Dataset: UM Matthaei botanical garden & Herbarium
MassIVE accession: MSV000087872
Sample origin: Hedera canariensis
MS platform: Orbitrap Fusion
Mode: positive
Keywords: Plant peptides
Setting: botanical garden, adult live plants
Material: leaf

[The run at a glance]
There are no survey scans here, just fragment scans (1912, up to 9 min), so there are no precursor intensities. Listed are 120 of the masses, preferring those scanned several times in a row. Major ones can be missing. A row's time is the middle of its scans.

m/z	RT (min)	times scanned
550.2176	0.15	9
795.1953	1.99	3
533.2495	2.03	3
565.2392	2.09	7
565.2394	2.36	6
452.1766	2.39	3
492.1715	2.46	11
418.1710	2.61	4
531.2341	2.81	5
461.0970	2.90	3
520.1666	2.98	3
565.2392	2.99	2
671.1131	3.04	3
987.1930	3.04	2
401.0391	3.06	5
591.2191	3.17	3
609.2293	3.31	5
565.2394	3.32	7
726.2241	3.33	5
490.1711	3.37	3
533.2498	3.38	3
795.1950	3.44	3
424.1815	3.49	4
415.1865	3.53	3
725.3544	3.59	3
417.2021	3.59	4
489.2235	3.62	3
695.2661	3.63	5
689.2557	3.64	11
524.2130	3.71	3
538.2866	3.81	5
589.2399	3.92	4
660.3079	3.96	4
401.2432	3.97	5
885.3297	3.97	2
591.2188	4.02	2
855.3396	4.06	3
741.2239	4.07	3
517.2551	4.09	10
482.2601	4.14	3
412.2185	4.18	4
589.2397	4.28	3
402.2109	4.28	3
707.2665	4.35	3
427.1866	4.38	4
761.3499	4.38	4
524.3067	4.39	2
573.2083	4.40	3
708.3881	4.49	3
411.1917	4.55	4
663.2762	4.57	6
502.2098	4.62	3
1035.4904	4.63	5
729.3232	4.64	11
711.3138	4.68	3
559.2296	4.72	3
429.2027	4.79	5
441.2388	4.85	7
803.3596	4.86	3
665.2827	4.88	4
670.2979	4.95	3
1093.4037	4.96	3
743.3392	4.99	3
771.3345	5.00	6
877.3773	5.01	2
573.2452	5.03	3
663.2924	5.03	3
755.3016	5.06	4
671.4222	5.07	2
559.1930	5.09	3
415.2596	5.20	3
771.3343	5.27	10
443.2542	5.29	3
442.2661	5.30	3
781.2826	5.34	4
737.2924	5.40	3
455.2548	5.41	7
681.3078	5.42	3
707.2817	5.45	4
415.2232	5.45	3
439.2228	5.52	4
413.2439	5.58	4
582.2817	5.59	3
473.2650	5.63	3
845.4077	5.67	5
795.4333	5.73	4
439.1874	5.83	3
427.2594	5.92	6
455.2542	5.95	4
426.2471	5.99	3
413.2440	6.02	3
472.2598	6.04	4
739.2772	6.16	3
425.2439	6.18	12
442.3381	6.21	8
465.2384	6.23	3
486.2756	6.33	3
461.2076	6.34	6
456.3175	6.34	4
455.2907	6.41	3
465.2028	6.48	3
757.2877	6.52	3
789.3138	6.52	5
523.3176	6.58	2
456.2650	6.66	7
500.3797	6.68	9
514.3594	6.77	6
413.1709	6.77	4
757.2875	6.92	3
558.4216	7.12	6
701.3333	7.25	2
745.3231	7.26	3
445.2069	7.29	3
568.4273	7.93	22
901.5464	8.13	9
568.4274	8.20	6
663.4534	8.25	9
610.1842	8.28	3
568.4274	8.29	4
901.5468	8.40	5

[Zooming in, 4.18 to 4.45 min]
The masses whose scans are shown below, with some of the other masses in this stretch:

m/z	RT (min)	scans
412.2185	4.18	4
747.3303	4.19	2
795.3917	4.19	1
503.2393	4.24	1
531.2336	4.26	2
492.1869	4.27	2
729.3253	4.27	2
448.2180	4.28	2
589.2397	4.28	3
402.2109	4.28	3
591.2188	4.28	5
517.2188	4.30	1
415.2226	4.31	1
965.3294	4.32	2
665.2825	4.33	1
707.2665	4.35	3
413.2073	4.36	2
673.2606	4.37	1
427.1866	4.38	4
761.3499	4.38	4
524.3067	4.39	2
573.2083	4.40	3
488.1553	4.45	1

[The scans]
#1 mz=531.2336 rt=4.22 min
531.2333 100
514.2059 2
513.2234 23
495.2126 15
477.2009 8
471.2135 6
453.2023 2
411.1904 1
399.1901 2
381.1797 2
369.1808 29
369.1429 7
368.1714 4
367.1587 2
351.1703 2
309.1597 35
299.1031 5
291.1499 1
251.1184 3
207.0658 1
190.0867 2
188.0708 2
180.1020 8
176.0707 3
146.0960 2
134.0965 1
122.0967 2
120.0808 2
Likely formula C27H34N2O9 ([M+H]+, ion C27H35N2O9+). (p = 0.92).
Annotated peaks: 531.2333 precursor; 513.2234 C27H33N2O8+ (H2O lost); 495.2126 C27H31N2O7+ (2 H2O lost); 477.2009 C24H31NO9+•; 471.2135 C25H31N2O7+ (C2H4O2 lost); 453.2023 C25H29N2O6+ (C2H6O3 lost); 369.1808 C21H25N2O4+; 369.1429 C17H23NO8+•; 368.1714 C18H26NO7+; 351.1703 C21H23N2O3+; 309.1597 C19H21N2O2+; 299.1031 C16H15N2O4+; 251.1184 C16H15N2O+; 190.0867 C11H12NO2+; 188.0708 C11H10NO2+; 180.1020 C10H14NO2+; 176.0707 C10H10NO2+; 146.0960 C10H12N+; 122.0967 C8H12N+; 120.0808 C8H10N+

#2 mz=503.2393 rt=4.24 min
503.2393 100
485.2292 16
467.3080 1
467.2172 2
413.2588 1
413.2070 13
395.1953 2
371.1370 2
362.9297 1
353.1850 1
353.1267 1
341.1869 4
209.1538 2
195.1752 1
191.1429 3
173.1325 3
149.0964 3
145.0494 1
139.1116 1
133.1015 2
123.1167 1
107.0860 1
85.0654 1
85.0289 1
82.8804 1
Ion formula probably C26H35N2O8+. (p = 0.70).
Annotated peaks: 503.2393 precursor; 485.2292 C26H33N2O7+ (H2O lost); 467.2172 C26H31N2O6+ (2 H2O lost); 413.2070 C23H29N2O5+ (C3H6O3 lost); 395.1953 C20H29NO7+•; 371.1370 C20H21NO6+•; 341.1869 C20H25N2O3+; 209.1538 C13H21O2+; 195.1752 C13H23O+; 191.1429 C13H19O+; 173.1325 C13H17+; 149.0964 C10H13O+; 145.0494 C6H9O4+; 139.1116 C9H15O+; 133.1015 C10H13+; 107.0860 C8H11+; 85.0654 C5H9O+; 85.0289 C4H5O2+

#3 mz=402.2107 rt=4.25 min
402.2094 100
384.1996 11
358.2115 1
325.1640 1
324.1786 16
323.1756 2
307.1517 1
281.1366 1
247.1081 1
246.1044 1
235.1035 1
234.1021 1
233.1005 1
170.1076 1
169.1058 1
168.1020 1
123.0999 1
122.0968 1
Ion formula C22H29N2O5+; adduct and structure open. The selected precursor is its M+1 isotope peak.

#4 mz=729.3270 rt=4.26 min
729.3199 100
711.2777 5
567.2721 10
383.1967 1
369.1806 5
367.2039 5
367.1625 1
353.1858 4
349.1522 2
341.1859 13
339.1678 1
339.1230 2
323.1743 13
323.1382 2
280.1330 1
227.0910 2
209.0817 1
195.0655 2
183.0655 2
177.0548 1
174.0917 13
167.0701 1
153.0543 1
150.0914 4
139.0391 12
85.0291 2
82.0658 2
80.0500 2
By mass alone: 150.0914 C9H12NO+, 139.0391 C7H7O3+.

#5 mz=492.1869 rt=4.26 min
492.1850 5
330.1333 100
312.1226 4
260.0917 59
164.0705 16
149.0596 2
Tentatively Demethylisoalangiside, C=CC1C(OC2OC(CO)C(O)C(O)C2O)OC=C2C(=O)N3CCc4cc(O)c(O)cc4C3CC21 or a related isomer (C24H29NO10, [M+H]+). (p = 0.52). Class: Organooxygen compounds.
Annotated peaks: 492.1850 precursor; 330.1333 C18H20NO5+; 260.0917 C14H14NO4+; 164.0705 C9H10NO2+
Chance of each structure for C24H29NO10 [M+H]+: Demethylisoalangiside, C=CC1C(OC2OC(CO)C(O)C(O)C2O)OC=C2C(=O)N3CCc4cc(O)c(O)cc4C3CC21 0.41; not listed 0.59

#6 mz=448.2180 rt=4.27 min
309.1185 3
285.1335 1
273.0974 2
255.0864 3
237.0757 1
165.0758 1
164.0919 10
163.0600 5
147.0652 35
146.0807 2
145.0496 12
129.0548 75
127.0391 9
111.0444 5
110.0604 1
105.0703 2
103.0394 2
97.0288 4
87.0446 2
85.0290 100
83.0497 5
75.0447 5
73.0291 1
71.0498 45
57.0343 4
Tentatively CC1OC(OC2C(O)C(CO)OC(OCCc3ccccc3)C2O)C(O)C(O)C1O or a related isomer (C20H30O10, [M+NH4]+). (p = 0.52). Class: Organooxygen compounds.
Annotated peaks: 164.0919 C6H14NO4+; 163.0600 C6H11O5+; 147.0652 C6H11O4+; 145.0496 C6H9O4+; 129.0548 C6H9O3+; 127.0391 C6H7O3+; 111.0444 C6H7O2+; 85.0290 C4H5O2+; 83.0497 C5H7O+; 75.0447 C3H7O2+; 71.0498 C4H7O+

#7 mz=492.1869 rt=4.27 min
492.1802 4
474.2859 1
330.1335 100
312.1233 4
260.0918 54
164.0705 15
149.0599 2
Tentatively Demethylisoalangiside, C=CC1C(OC2OC(CO)C(O)C(O)C2O)OC=C2C(=O)N3CCc4cc(O)c(O)cc4C3CC21 or a related isomer (C24H29NO10, [M+H]+). (p = 0.52). Class: Organooxygen compounds.
Annotated peaks: 330.1335 C18H20NO5+; 260.0918 C14H14NO4+; 164.0705 C9H10NO2+
Chance of each structure for C24H29NO10 [M+H]+: Demethylisoalangiside, C=CC1C(OC2OC(CO)C(O)C(O)C2O)OC=C2C(=O)N3CCc4cc(O)c(O)cc4C3CC21 0.41; not listed 0.59

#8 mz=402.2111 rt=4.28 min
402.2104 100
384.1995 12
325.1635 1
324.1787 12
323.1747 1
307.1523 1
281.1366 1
Ion formula C22H29N2O5+; adduct and structure open. The selected precursor is its M+1 isotope peak.

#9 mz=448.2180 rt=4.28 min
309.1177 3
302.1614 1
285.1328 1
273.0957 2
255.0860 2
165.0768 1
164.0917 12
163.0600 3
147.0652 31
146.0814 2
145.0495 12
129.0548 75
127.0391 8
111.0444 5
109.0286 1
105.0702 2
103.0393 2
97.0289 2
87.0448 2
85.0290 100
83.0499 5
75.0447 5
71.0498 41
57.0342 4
Tentatively CC1OC(OC2C(O)C(CO)OC(OCCc3ccccc3)C2O)C(O)C(O)C1O or a related isomer (C20H30O10, [M+NH4]+). (p = 0.52). Class: Organooxygen compounds.
Annotated peaks: 164.0917 C6H14NO4+; 147.0652 C6H11O4+; 145.0495 C6H9O4+; 129.0548 C6H9O3+; 127.0391 C6H7O3+; 111.0444 C6H7O2+; 85.0290 C4H5O2+; 83.0499 C5H7O+; 75.0447 C3H7O2+; 71.0498 C4H7O+; 57.0342 C3H5O+

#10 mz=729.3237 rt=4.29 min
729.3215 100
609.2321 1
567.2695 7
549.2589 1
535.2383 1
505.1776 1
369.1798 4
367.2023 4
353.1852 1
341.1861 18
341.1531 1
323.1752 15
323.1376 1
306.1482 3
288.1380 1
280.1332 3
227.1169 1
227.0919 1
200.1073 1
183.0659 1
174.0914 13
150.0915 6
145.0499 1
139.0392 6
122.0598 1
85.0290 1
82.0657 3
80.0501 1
Ion formula probably C37H49N2O13+. This scan alone may not settle the call. (p = 0.72).
Annotated peaks: 729.3215 precursor; 567.2695 C31H39N2O8+; 549.2589 C31H37N2O7+; 535.2383 C24H39O13+; 367.2023 C22H27N2O3+; 341.1861 C20H25N2O3+; 341.1531 C24H21O2+; 323.1752 C20H23N2O2+; 306.1482 C20H20NO2+; 280.1332 C18H18NO2+; 227.0919 C11H15O5+; 200.1073 C13H14NO+; 174.0914 C11H12NO+; 150.0915 C9H12NO+; 139.0392 C7H7O3+; 85.0290 C4H5O2+; 82.0657 C5H8N+; 80.0501 C5H6N+

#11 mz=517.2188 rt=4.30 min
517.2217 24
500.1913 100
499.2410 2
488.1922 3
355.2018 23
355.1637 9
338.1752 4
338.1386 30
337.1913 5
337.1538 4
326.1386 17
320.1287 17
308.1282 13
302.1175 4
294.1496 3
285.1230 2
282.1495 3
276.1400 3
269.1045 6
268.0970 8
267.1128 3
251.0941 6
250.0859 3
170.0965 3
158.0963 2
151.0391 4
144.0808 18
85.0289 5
Likely Strictosidinic acid, C=CC1C(OC2OC(CO)C(O)C(O)C2O)OC=C(C(=O)O)C1CC1NCCc2c1[nH]c1ccccc21 or a close isomer (C26H32N2O9, [M+H]+). (p = 0.85). Class: Prenol lipids.
Annotated peaks: 517.2217 precursor; 500.1913 C26H30NO9+ (NH3 lost); 355.2018 C21H27N2O3+; 338.1752 C21H24NO3+; 338.1386 C20H20NO4+; 337.1913 C21H25N2O2+; 326.1386 C19H20NO4+; 320.1287 C20H18NO3+; 308.1282 C19H18NO3+; 268.0970 C16H14NO3+; 144.0808 C10H10N+; 85.0289 C4H5O2+

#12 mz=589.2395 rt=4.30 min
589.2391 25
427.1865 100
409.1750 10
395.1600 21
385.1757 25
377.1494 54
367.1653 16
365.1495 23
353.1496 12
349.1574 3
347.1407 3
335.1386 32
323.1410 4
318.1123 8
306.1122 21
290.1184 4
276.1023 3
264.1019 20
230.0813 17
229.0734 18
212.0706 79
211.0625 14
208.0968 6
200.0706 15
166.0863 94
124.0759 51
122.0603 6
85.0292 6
Likely formula C29H36N2O11 ([M+H]+, ion C29H37N2O11+). (p = 0.99).
Annotated peaks: 589.2391 precursor; 427.1865 C23H27N2O6+; 409.1750 C23H25N2O5+; 395.1600 C22H23N2O5+; 385.1757 C21H25N2O5+; 377.1494 C22H21N2O4+; 367.1653 C21H23N2O4+; 365.1495 C21H21N2O4+; 353.1496 C20H21N2O4+; 335.1386 C20H19N2O3+; 318.1123 C20H16NO3+; 306.1122 C19H16NO3+; 264.1019 C17H14NO2+; 230.0813 C13H12NO3+; 229.0734 C13H11NO3+•; 212.0706 C13H10NO2+; 211.0625 C13H9NO2+•; 208.0968 C11H14NO3+; 200.0706 C12H10NO2+; 166.0863 C9H12NO2+; 124.0759 C7H10NO+; 122.0603 C7H8NO+; 85.0292 C4H5O2+

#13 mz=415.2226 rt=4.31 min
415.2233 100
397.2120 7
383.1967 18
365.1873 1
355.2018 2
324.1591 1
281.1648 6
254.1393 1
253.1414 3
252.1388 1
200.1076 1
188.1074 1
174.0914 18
Likely formula C23H30N2O5 ([M+H]+, ion C23H31N2O5+). (p = 0.99).
Annotated peaks: 415.2233 precursor; 397.2120 C23H29N2O4+ (H2O lost); 383.1967 C22H27N2O4+ (CH4O lost); 365.1873 C22H25N2O3+; 355.2018 C21H27N2O3+ (C2H4O2 lost); 281.1648 C18H21N2O+; 254.1393 C13H20NO4+; 200.1076 C13H14NO+; 188.1074 C12H14NO+; 174.0914 C11H12NO+
Chance of each structure for C23H30N2O5 [M+H]+: CCC1CN2CCc3c([nH]c4cccc(OC)c34)C2(O)CC1C(=COC)C(=O)OC 0.18; Methyle reserpate, COC(=O)C1C2CC3c4[nH]c5cc(OC)ccc5c4CCN3CC2CC(O)C1OC 0.11; CCC1CN2CCc3c([nH]c4cccc(OC)c34)C2C(O)C1C(=COC)C(=O)OC (in silico) 0.06; not listed 0.65

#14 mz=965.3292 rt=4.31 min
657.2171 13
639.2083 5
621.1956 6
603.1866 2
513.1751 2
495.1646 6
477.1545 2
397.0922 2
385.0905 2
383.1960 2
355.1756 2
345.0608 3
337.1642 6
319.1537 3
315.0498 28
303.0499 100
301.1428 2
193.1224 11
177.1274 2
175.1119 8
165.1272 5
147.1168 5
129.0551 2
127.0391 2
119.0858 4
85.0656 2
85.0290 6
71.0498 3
By mass alone: 147.1168 C11H15+, 85.0290 C4H5O2+.

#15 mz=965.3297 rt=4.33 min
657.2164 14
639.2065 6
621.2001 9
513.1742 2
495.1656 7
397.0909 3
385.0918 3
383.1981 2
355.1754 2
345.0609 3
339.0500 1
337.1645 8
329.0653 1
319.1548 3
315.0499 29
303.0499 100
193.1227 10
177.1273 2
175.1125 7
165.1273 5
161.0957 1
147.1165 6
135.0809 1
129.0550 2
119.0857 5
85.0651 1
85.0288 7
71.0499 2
By mass alone: 165.1273 C11H17O+, 85.0288 C4H5O2+.

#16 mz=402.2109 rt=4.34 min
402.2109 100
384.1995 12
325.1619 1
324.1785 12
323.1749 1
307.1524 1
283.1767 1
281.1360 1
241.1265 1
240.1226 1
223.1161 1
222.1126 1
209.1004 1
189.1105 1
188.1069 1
Ion formula C22H29N2O5+; adduct and structure open. The selected precursor is its M+1 isotope peak.

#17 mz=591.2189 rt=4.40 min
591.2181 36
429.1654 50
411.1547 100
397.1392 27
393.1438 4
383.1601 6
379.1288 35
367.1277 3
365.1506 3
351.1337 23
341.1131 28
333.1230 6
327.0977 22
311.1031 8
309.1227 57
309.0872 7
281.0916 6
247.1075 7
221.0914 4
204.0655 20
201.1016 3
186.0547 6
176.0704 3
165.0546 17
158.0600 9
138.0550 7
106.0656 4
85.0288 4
Likely formula C28H34N2O12 ([M+H]+, ion C28H35N2O12+). (p = 0.74).
Annotated peaks: 591.2181 precursor; 429.1654 C22H25N2O7+; 411.1547 C22H23N2O6+; 397.1392 C21H21N2O6+; 383.1601 C21H23N2O5+; 379.1288 C21H19N2O5+; 351.1337 C20H19N2O4+; 341.1131 C18H17N2O5+; 333.1230 C20H17N2O3+; 327.0977 C17H15N2O5+; 311.1031 C17H15N2O4+; 309.1227 C18H17N2O3+; 309.0872 C17H13N2O4+; 281.0916 C16H13N2O3+; 247.1075 C13H15N2O3+; 204.0655 C11H10NO3+; 186.0547 C11H8NO2+; 165.0546 C9H9O3+; 158.0600 C10H8NO+; 138.0550 C7H8NO2+; 106.0656 C7H8N+; 85.0288 C4H5O2+

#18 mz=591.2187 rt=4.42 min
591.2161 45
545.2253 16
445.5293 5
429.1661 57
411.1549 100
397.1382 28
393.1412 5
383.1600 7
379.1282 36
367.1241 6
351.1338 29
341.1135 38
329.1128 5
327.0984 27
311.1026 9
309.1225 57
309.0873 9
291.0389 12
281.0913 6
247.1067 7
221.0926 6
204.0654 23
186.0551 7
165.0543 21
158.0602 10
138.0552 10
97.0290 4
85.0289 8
Likely formula C28H34N2O12 ([M+H]+, ion C28H35N2O12+). (p = 0.74).
Annotated peaks: 591.2161 precursor; 429.1661 C22H25N2O7+; 411.1549 C22H23N2O6+; 397.1382 C18H23NO9+•; 383.1600 C21H23N2O5+; 379.1282 C21H19N2O5+; 367.1241 C14H23O11+; 351.1338 C20H19N2O4+; 341.1135 C18H17N2O5+; 329.1128 C17H17N2O5+; 327.0984 C17H15N2O5+; 311.1026 C17H15N2O4+; 309.0873 C17H13N2O4+; 221.0926 C11H13N2O3+; 204.0654 C11H10NO3+; 186.0551 C11H8NO2+; 165.0543 C9H9O3+; 158.0602 C10H8NO+; 138.0552 C7H8NO2+; 97.0290 C5H5O2+; 85.0289 C4H5O2+

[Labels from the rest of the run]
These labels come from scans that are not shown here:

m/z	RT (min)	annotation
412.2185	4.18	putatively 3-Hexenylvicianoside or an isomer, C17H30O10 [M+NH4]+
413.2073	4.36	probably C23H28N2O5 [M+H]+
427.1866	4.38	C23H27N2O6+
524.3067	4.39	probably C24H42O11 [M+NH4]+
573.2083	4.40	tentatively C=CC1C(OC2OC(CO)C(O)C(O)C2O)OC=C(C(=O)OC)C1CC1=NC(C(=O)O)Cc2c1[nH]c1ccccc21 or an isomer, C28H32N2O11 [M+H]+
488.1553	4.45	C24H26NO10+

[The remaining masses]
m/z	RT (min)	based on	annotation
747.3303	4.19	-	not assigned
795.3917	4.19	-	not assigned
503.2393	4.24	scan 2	tentatively C26H35N2O8+
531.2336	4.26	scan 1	probably C27H34N2O9 [M+H]+
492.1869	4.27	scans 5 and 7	tentatively Demethylisoalangiside or an isomer, C24H29NO10 [M+H]+
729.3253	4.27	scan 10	tentatively C37H49N2O13+
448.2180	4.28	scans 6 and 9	tentatively CC1OC(OC2C(O)C(CO)OC(OCCc3ccccc3)C2O)C(O)C(O)C1O or an isomer, C20H30O10 [M+NH4]+
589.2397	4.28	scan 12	probably C29H36N2O11 [M+H]+
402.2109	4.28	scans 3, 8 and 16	perhaps an isotope peak of C22H29N2O5+
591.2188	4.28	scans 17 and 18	probably C28H34N2O12 [M+H]+
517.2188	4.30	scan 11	likely Strictosidinic acid or an isomer, C26H32N2O9 [M+H]+
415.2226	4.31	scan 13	probably C23H30N2O5 [M+H]+
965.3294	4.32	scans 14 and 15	not assigned
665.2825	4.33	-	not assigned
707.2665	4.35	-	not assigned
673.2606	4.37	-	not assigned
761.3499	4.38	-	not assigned